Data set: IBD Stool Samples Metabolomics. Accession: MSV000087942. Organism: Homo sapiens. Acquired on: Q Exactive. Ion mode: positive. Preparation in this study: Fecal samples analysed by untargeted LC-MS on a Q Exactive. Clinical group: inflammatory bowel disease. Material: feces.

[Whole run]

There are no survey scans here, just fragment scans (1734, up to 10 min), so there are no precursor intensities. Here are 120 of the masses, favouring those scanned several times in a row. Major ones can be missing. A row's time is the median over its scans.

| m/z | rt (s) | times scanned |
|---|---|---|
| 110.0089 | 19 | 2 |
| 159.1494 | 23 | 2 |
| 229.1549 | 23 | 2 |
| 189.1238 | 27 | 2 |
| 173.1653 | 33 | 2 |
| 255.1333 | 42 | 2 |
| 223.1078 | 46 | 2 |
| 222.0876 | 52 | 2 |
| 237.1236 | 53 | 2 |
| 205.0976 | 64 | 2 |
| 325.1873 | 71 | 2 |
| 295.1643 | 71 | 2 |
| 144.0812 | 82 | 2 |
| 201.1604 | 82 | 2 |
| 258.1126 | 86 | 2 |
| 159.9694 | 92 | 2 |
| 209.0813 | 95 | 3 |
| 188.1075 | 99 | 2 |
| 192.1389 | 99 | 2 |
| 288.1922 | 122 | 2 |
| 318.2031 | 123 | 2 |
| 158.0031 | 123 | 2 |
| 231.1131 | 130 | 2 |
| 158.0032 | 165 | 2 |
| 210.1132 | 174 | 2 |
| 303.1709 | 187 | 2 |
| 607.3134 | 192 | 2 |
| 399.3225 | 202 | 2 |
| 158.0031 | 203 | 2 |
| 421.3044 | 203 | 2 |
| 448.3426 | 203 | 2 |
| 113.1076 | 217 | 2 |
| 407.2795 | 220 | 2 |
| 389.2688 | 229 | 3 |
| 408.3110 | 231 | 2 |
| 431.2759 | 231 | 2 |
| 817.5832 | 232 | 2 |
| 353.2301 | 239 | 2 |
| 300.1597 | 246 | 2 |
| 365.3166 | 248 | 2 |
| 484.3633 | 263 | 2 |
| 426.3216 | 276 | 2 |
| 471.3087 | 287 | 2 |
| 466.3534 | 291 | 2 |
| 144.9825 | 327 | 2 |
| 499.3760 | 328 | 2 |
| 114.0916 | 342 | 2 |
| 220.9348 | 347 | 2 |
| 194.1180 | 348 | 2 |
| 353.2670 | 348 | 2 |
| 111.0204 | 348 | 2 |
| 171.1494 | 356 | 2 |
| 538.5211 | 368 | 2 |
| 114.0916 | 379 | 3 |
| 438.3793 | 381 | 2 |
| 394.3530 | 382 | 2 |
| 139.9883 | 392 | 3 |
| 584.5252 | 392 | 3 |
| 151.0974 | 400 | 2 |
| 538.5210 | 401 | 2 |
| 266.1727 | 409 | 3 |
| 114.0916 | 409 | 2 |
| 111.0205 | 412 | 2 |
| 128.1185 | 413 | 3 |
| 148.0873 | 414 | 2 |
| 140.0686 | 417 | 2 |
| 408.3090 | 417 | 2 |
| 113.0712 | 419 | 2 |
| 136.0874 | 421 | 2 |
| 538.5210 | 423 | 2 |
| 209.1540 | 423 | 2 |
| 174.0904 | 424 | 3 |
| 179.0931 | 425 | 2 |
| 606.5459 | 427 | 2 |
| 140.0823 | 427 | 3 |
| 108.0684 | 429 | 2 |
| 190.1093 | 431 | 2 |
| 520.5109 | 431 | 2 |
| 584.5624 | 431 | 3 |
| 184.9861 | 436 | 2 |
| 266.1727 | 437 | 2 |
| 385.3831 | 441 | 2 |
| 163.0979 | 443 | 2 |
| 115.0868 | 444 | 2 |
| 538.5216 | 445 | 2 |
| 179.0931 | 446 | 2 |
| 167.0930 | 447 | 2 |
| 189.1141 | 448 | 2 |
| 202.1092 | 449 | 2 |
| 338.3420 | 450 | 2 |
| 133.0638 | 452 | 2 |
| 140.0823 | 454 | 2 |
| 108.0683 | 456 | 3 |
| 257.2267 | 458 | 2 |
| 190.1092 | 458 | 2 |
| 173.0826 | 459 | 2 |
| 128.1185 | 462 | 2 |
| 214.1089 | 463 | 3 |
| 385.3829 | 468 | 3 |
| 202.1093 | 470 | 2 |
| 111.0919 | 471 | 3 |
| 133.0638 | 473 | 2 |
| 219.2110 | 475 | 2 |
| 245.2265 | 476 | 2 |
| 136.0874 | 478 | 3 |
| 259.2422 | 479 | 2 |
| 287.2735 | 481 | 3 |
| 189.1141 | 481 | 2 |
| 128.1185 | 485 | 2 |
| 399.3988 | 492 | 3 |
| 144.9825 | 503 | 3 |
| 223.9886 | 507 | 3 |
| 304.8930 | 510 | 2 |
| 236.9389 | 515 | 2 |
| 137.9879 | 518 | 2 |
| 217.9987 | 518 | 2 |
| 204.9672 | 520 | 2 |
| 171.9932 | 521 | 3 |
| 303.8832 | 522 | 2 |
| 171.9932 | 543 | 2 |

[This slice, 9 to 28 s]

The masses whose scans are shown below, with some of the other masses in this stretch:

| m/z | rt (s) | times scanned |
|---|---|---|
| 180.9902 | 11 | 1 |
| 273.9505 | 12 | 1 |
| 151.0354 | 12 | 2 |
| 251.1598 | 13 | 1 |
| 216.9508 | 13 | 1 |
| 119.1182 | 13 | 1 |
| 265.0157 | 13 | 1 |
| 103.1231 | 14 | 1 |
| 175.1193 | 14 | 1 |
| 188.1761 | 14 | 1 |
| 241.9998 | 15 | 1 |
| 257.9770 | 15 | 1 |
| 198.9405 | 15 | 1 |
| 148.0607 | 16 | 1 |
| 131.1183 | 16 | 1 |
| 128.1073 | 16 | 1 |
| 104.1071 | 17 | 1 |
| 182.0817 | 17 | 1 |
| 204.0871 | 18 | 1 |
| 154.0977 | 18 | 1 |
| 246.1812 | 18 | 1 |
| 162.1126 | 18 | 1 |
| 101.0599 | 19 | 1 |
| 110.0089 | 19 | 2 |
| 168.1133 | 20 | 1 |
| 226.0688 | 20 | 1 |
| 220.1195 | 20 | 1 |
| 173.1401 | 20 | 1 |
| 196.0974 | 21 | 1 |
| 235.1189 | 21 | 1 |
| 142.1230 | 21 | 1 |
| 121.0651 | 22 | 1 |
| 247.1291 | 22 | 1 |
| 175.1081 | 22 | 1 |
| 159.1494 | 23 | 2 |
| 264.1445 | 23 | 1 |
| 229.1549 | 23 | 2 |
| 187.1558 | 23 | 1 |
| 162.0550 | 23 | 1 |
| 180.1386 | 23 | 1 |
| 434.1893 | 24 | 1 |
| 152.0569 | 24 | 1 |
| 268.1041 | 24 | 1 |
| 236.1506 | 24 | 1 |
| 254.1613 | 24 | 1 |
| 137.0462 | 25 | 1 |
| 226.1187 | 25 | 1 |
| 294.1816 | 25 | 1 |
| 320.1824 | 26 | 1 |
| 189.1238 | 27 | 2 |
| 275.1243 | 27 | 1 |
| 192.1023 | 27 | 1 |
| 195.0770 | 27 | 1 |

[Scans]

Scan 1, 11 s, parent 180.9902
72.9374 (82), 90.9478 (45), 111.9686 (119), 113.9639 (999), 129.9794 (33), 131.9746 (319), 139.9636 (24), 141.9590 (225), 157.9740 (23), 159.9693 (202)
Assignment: Likely inorganic or metal-containing ion.

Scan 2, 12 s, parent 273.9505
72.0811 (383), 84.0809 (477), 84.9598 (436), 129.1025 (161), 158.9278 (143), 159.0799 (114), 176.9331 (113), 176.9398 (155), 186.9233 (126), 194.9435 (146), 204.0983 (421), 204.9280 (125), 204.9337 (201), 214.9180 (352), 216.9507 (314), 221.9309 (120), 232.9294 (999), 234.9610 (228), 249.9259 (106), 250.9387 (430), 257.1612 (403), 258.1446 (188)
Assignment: Likely inorganic or metal-containing ion.

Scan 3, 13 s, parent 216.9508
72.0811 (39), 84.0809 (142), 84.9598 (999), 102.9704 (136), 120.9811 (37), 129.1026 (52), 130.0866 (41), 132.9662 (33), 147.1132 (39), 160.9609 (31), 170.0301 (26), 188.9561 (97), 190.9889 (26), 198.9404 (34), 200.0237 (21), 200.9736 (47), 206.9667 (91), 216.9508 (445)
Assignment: Unassigned.

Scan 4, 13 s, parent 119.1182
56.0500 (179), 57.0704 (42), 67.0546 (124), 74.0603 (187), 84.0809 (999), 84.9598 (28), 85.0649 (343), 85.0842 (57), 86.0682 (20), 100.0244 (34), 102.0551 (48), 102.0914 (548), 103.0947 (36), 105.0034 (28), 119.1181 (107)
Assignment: Likely formula C5H14N2O ([M+H]+, ion C5H15N2O+).
Fragment ions:
- 56.0500 C3H6N+
- 57.0704 C4H9+
- 74.0603 C3H8NO+
- 84.0809 C5H10N+
- 102.0914 C5H12NO+
- 119.1181 C5H15N2O+ (precursor)

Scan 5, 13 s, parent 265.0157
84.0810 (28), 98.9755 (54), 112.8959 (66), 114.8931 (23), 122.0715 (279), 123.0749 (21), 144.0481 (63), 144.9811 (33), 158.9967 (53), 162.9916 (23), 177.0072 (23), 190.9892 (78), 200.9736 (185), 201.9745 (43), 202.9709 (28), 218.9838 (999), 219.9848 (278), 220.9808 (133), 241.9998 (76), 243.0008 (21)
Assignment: Likely inorganic or metal-containing ion. This scan alone may not settle the call.

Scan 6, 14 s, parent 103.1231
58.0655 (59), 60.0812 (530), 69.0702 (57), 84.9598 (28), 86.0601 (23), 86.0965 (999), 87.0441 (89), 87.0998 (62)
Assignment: Tentatively Cadaverine, NCCCCCN (C5H14N2, [M+H]+). Likely class: Organonitrogen compounds.
Chance of each structure for C5H14N2 [M+H]+:
- Cadaverine, NCCCCCN 0.68
- none of these 0.32
Fragment ions:
- 58.0655 C3H8N+
- 60.0812 C3H10N+
- 86.0965 C5H12N+

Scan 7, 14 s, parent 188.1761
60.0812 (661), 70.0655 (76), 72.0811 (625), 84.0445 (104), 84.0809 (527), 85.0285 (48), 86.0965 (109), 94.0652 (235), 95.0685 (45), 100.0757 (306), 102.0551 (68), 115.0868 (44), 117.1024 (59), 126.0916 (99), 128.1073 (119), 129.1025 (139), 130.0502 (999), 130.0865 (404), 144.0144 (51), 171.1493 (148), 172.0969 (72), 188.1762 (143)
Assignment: Ion formula C9H22N3O+; adduct and structure open.
Chance of each structure:
- N1-Acetylspermidine, CC(=O)NCCCNCCCCN as [M+H]+ 0.15
- C[N+](C)(C)CC(=O)NCCCCN as [M]+ (in silico) 0.11
- none of these 0.74
Fragment ions:
- 60.0812 C3H10N+
- 70.0655 C4H8N+
- 72.0811 C4H10N+
- 84.0445 C4H6NO+
- 84.0809 C5H10N+
- 86.0965 C5H12N+
- 94.0652 C6H8N+
- 100.0757 C5H10NO+
- 115.0868 C5H11N2O+
- 117.1024 C5H13N2O+
- 128.1073 C7H14NO+
- 129.1025 C6H13N2O+
- 171.1493 C9H19N2O+
- 188.1762 C9H22N3O+ (precursor)

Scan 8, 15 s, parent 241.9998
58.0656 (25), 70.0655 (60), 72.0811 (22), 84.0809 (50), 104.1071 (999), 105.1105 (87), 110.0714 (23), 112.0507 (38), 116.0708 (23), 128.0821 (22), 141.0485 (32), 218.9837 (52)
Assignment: Likely inorganic or metal-containing ion. This scan alone may not settle the call.

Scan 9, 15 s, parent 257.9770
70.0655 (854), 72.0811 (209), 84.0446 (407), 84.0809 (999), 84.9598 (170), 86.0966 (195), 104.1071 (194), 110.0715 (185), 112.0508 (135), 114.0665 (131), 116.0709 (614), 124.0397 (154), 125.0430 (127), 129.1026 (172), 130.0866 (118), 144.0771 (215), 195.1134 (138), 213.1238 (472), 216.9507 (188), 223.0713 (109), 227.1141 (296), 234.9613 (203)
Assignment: Likely inorganic or metal-containing ion. This scan alone may not settle the call.

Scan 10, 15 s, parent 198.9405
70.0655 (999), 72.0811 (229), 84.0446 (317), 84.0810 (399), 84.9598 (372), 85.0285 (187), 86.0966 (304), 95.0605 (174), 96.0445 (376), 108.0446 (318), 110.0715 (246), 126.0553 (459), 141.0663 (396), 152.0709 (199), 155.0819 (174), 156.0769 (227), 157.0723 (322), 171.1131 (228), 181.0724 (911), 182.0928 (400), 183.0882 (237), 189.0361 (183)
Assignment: Unknown.

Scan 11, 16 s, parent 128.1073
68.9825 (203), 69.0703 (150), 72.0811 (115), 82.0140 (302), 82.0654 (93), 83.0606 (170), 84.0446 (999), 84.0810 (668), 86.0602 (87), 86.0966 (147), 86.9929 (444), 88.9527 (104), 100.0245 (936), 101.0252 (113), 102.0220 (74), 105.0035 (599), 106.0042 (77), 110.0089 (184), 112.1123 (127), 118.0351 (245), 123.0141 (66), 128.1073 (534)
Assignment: Ion formula C7H14NO+; adduct and structure open. This scan alone may not settle the call.

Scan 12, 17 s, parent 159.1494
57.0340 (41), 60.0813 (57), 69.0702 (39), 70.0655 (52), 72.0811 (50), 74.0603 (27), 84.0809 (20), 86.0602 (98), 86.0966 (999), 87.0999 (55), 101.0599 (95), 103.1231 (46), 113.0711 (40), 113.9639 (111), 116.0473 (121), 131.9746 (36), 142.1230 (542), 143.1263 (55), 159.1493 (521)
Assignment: Level 2: C3:0 Cadaverine | C8H18N2O | [M+H]+ | CCC(=O)NCCCCCN.
Fragment ions:
- 57.0340 C3H5O+
- 60.0813 C3H10N+
- 69.0702 C5H9+
- 74.0603 C3H8NO+
- 86.0602 C4H8NO+
- 86.0966 C5H12N+
- 103.1231 C5H15N2+
- 142.1230 C8H16NO+
- 159.1493 C8H19N2O+ (precursor)

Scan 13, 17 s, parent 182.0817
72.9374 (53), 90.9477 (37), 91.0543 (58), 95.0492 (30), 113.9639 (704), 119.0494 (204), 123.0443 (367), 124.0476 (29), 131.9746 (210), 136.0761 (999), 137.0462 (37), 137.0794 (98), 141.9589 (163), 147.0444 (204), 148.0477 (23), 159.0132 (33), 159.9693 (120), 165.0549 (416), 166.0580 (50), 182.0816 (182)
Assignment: [M+H]+ of C9H11NO3, probably Tyrosine, NC(Cc1ccc(O)cc1)C(=O)O. Likely class: Carboxylic acids and derivatives.
Chance of each structure for C9H11NO3 [M+H]+:
- Tyrosine, NC(Cc1ccc(O)cc1)C(=O)O 0.80
- none of these 0.20
Fragment ions:
- 91.0543 C7H7+ benzyl/tropylium
- 119.0494 C8H7O+
- 123.0443 C7H7O2+
- 136.0761 C8H10NO+ tyrosine immonium
- 147.0444 C9H7O2+
- 165.0549 C9H9O3+
- 182.0816 C9H12NO3+ (precursor)

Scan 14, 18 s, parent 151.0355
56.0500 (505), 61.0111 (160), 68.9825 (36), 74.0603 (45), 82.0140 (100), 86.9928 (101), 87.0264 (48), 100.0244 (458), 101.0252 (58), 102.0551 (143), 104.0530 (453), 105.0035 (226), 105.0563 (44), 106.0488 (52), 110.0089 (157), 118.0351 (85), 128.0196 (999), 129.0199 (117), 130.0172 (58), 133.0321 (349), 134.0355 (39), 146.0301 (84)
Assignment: Likely magnesium adduct ion: MgC5H7N2O2+. This scan alone may not settle the call.

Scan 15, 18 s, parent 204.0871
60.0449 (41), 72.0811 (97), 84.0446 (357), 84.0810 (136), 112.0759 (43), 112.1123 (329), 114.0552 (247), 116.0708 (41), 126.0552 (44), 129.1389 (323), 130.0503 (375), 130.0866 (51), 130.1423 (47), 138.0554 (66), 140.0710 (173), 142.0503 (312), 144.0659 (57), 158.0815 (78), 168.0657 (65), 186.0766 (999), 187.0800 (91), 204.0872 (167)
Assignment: Likely formula C8H13NO5 ([M+H]+, ion C8H14NO5+). Likely class: Carboxylic acids and derivatives.
Fragment ions:
- 60.0449 C2H6NO+
- 72.0811 C4H10N+
- 84.0446 C4H6NO+
- 84.0810 C5H10N+
- 112.0759 C6H10NO+
- 114.0552 C5H8NO2+
- 116.0708 C5H10NO2+
- 126.0552 C6H8NO2+
- 130.0503 C5H8NO3+
- 130.0866 C6H12NO2+
- 138.0554 C7H8NO2+
- 140.0710 C7H10NO2+
- 142.0503 C6H8NO3+
- 144.0659 C6H10NO3+
- 158.0815 C7H12NO3+
- 168.0657 C8H10NO3+
- 186.0766 C8H12NO4+
- 204.0872 C8H14NO5+ (precursor)

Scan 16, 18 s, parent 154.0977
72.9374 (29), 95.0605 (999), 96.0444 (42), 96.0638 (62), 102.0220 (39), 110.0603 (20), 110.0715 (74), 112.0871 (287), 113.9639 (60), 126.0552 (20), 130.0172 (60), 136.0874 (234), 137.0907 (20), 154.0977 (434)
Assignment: [M+H]+ of C7H11N3O, probably N-Acetylhistamine, CC(=O)NCCc1c[nH]cn1.
Chance of each structure for C7H11N3O [M+H]+:
- N-Acetylhistamine, CC(=O)NCCc1c[nH]cn1 0.86
- none of these 0.14
Fragment ions:
- 95.0605 C5H7N2+
- 96.0444 C5H6NO+
- 110.0715 C5H8N3+
- 112.0871 C5H10N3+
- 136.0874 C7H10N3+
- 154.0977 C7H12N3O+ (precursor)

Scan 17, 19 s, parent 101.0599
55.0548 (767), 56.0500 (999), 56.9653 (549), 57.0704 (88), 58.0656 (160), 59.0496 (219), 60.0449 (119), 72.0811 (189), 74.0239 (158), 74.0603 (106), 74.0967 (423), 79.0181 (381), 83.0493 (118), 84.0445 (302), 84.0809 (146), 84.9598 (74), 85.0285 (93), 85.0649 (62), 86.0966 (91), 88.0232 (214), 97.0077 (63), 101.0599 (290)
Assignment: Losses from the precursor: H2O to 83.0493, C2H2O to 59.0496, CH2O2 to 55.0548. Small ions: 85.0649 C5H9O+, 85.0285 C4H5O2+, 83.0493 C5H7O+, 60.0449 C2H6NO+, 59.0496 C3H7O+, 57.0704 C4H9+, 56.0500 C3H6N+, 55.0548 C4H7+.

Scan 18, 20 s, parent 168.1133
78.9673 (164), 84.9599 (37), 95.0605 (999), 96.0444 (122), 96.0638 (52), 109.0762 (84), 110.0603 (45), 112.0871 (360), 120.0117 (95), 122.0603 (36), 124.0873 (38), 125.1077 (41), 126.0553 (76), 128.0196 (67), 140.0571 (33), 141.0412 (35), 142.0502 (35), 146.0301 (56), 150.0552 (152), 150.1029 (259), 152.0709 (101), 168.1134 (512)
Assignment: Tentatively N-[2-(1H-imidazol-5-yl)ethyl]propanamide, CCC(=O)NCCc1cnc[nH]1 or a related isomer (C8H13N3O, [M+H]+). The candidate was generated in silico. Likely class: Azoles.
Fragment ions:
- 95.0605 C5H7N2+
- 96.0444 C5H6NO+
- 109.0762 C6H9N2+
- 110.0603 C6H8NO+
- 112.0871 C5H10N3+
- 125.1077 C7H13N2+
- 150.1029 C8H12N3+
- 168.1134 C8H14N3O+ (precursor)

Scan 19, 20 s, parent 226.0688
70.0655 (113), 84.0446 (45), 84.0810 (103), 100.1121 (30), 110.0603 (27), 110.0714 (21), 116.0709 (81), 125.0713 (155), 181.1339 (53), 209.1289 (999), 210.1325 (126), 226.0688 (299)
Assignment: Elutes with scan 15, and the two masses fit one molecule, C8H13NO5, as [M+H]+ there and [M+Na]+ here. The ion is then C8H13NNaO5+.

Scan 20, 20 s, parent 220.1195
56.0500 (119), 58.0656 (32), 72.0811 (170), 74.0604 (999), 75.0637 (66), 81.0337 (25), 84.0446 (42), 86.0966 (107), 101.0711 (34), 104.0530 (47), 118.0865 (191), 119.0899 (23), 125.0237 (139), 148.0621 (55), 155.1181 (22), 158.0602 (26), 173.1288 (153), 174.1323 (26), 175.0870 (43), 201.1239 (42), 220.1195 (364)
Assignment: Tentatively Zeatin, CC(=CCNc1nc[nH]c2ncnc1-2)CO (C10H13N5O, [M+H]+).
Chance of each structure for C10H13N5O [M+H]+:
- Zeatin, CC(=CCNc1nc[nH]c2ncnc1-2)CO 0.63
- 1-(7H-purin-6-yl)piperidin-4-ol, OC1CCN(c2ncnc3nc[nH]c23)CC1 0.04
- none of these 0.33
Fragment ions:
- 56.0500 C3H6N+
- 72.0811 C4H10N+
- 74.0604 C3H8NO+
- 84.0446 C4H6NO+
- 148.0621 C6H6N5+
- 220.1195 C10H14N5O+ (precursor)

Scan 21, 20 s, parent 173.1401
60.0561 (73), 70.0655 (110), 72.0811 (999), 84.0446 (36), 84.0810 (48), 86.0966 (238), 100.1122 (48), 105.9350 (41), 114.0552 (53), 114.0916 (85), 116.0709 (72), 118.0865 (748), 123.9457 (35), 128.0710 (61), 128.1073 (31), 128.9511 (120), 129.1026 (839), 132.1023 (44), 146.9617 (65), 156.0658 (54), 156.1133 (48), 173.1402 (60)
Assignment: Best ion formula, uncertain: C7H17N4O+.
Chance of each structure for C7H16N4O [M+H]+:
- Acetylagmatine, CC(=O)NCCCCNC(=N)N 0.18
- none of these 0.82
Fragment ions:
- 70.0655 C4H8N+
- 72.0811 C4H10N+
- 84.0810 C5H10N+
- 86.0966 C5H12N+
- 100.1122 C6H14N+
- 114.0916 C6H12NO+
- 129.1026 C6H13N2O+
- 156.1133 C7H14N3O+
- 173.1402 C7H17N4O+ (precursor)

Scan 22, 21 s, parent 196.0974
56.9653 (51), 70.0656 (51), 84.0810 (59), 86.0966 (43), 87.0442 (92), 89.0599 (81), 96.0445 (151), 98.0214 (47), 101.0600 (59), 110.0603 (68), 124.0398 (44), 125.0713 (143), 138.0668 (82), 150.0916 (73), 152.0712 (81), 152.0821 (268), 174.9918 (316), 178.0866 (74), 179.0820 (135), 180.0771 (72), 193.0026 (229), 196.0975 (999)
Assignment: Ion formula C10H14NO3+; adduct and structure open. This scan alone may not settle the call.

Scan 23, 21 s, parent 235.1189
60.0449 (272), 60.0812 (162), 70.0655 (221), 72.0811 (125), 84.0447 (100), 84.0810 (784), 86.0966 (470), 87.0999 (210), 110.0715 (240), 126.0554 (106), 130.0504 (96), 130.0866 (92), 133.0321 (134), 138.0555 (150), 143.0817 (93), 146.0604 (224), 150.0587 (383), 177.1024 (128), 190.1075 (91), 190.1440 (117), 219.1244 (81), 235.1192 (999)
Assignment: Tentatively Cyclo(his-pro), O=C1C(Cc2cnc[nH]2)N=C(O)C2CCCN12 (C11H14N4O2, [M+H]+). Likely class: Carboxylic acids and derivatives. This scan alone may not settle the call.
Chance of each structure for C11H14N4O2 [M+H]+:
- Cyclo(his-pro), O=C1C(Cc2cnc[nH]2)N=C(O)C2CCCN12 0.70
- none of these 0.30
Fragment ions:
- 60.0449 C2H6NO+
- 60.0812 C3H10N+
- 70.0655 C4H8N+
- 72.0811 C4H10N+
- 84.0447 C4H6NO+
- 84.0810 C5H10N+
- 86.0966 C5H12N+
- 110.0715 C5H8N3+
- 126.0554 C6H8NO2+
- 130.0866 C6H12NO2+
- 138.0555 C7H8NO2+
- 143.0817 C6H11N2O2+
- 146.0604 C9H8NO+
- 177.1024 C10H13N2O+
- 235.1192 C11H15N4O2+ (precursor)

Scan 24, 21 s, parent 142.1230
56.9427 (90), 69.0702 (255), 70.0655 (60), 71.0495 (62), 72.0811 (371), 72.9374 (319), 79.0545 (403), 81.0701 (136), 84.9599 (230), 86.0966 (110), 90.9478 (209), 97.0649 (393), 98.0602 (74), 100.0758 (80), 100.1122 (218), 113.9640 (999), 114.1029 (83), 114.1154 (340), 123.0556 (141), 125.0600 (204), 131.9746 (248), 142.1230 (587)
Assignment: Appears at about the same time as scan 12, and together they fit one molecule, C8H18N2O, as [M+H]+ there and [M+H-NH3]+ here. So this ion is probably C8H16NO+.

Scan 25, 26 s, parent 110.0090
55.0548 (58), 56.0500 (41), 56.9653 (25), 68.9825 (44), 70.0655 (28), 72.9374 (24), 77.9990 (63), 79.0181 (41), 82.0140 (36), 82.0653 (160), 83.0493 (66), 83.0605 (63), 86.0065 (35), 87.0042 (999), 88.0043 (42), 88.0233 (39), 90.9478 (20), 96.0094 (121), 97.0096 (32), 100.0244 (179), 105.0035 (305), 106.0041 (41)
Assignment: Likely magnesium adduct ion: MgC3H4NO2+.

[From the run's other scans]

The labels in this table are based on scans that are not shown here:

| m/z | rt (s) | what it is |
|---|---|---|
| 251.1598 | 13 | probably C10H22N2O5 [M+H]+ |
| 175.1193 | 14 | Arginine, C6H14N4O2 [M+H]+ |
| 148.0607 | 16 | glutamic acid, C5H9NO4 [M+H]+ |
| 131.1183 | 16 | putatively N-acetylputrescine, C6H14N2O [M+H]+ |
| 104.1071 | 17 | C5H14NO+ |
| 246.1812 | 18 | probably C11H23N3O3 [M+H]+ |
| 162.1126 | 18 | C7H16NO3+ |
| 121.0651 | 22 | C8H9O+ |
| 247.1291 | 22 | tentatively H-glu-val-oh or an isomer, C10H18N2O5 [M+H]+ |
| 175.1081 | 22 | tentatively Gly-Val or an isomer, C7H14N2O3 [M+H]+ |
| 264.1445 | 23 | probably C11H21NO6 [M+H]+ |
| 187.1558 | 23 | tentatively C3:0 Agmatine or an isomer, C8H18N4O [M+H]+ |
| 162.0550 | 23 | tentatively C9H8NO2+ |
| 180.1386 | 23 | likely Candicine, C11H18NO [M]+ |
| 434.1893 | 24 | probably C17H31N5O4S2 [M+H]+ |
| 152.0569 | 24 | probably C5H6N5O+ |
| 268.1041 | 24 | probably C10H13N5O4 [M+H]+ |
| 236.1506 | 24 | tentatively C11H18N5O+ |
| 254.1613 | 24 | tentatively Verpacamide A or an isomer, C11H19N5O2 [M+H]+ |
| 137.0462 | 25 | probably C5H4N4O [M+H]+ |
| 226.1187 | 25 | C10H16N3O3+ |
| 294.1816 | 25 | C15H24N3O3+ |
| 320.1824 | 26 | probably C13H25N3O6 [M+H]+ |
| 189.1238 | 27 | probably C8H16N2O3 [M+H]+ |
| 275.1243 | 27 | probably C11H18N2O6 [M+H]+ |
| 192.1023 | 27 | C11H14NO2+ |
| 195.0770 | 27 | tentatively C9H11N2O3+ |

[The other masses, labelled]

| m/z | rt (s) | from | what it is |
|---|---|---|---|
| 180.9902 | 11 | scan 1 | probably an inorganic or metal-containing ion |
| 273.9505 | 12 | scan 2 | probably an inorganic or metal-containing ion |
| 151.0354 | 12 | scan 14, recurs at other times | probably a magnesium adduct ion (perhaps background, or a peak's tail) |
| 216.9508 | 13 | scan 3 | unknown |
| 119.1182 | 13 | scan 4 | probably C5H14N2O [M+H]+ |
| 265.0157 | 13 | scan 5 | probably an inorganic or metal-containing ion |
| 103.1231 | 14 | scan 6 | tentatively Cadaverine, C5H14N2 [M+H]+ |
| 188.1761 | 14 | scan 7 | C9H22N3O+ |
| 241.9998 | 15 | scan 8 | probably an inorganic or metal-containing ion |
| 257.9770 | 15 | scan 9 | probably an inorganic or metal-containing ion |
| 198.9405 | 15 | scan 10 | unknown |
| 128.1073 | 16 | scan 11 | probably C7H14NO+ |
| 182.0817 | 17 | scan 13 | likely Tyrosine, C9H11NO3 [M+H]+ |
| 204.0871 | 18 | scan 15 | probably C8H13NO5 [M+H]+ |
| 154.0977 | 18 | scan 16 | likely N-Acetylhistamine, C7H11N3O [M+H]+ |
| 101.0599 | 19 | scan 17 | unknown |
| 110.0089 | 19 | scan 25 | probably a magnesium adduct ion |
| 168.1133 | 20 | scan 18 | tentatively N-[2-(1H-imidazol-5-yl)ethyl]propanamide or an isomer, C8H13N3O [M+H]+ |
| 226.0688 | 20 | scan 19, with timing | probably [M+Na]+ of the molecule that gives 204.0871 (C8H13NO5) |
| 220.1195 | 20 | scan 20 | tentatively Zeatin, C10H13N5O [M+H]+ |
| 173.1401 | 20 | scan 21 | tentatively C7H17N4O+ |
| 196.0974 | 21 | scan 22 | probably C10H14NO3+ |
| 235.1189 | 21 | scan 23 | tentatively Cyclo(his-pro), C11H14N4O2 [M+H]+ |
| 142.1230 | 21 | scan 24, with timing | probably [M+H-NH3]+ of the molecule that gives 159.1494 (putatively C3:0 Cadaverine) |
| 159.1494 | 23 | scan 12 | putatively C3:0 Cadaverine, C8H18N2O [M+H]+ |
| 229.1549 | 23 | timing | probably [M+H-NH3]+ of the molecule that gives 246.1812 (C11H23N3O3) |

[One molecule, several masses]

- At 18 s, 2 masses probably come from one molecule, C8H13NO5: 204.0871 [M+H]+ and 226.0688 [M+Na]+.
- At 18 s, 2 masses probably come from one molecule, C11H23N3O3: 246.1812 [M+H]+ and 229.1549 [M+H-NH3]+.
- At 23 s, 2 masses probably come from one molecule, putatively C3:0 Cadaverine (C8H18N2O): 159.1494 [M+H]+ and 142.1230 [M+H-NH3]+.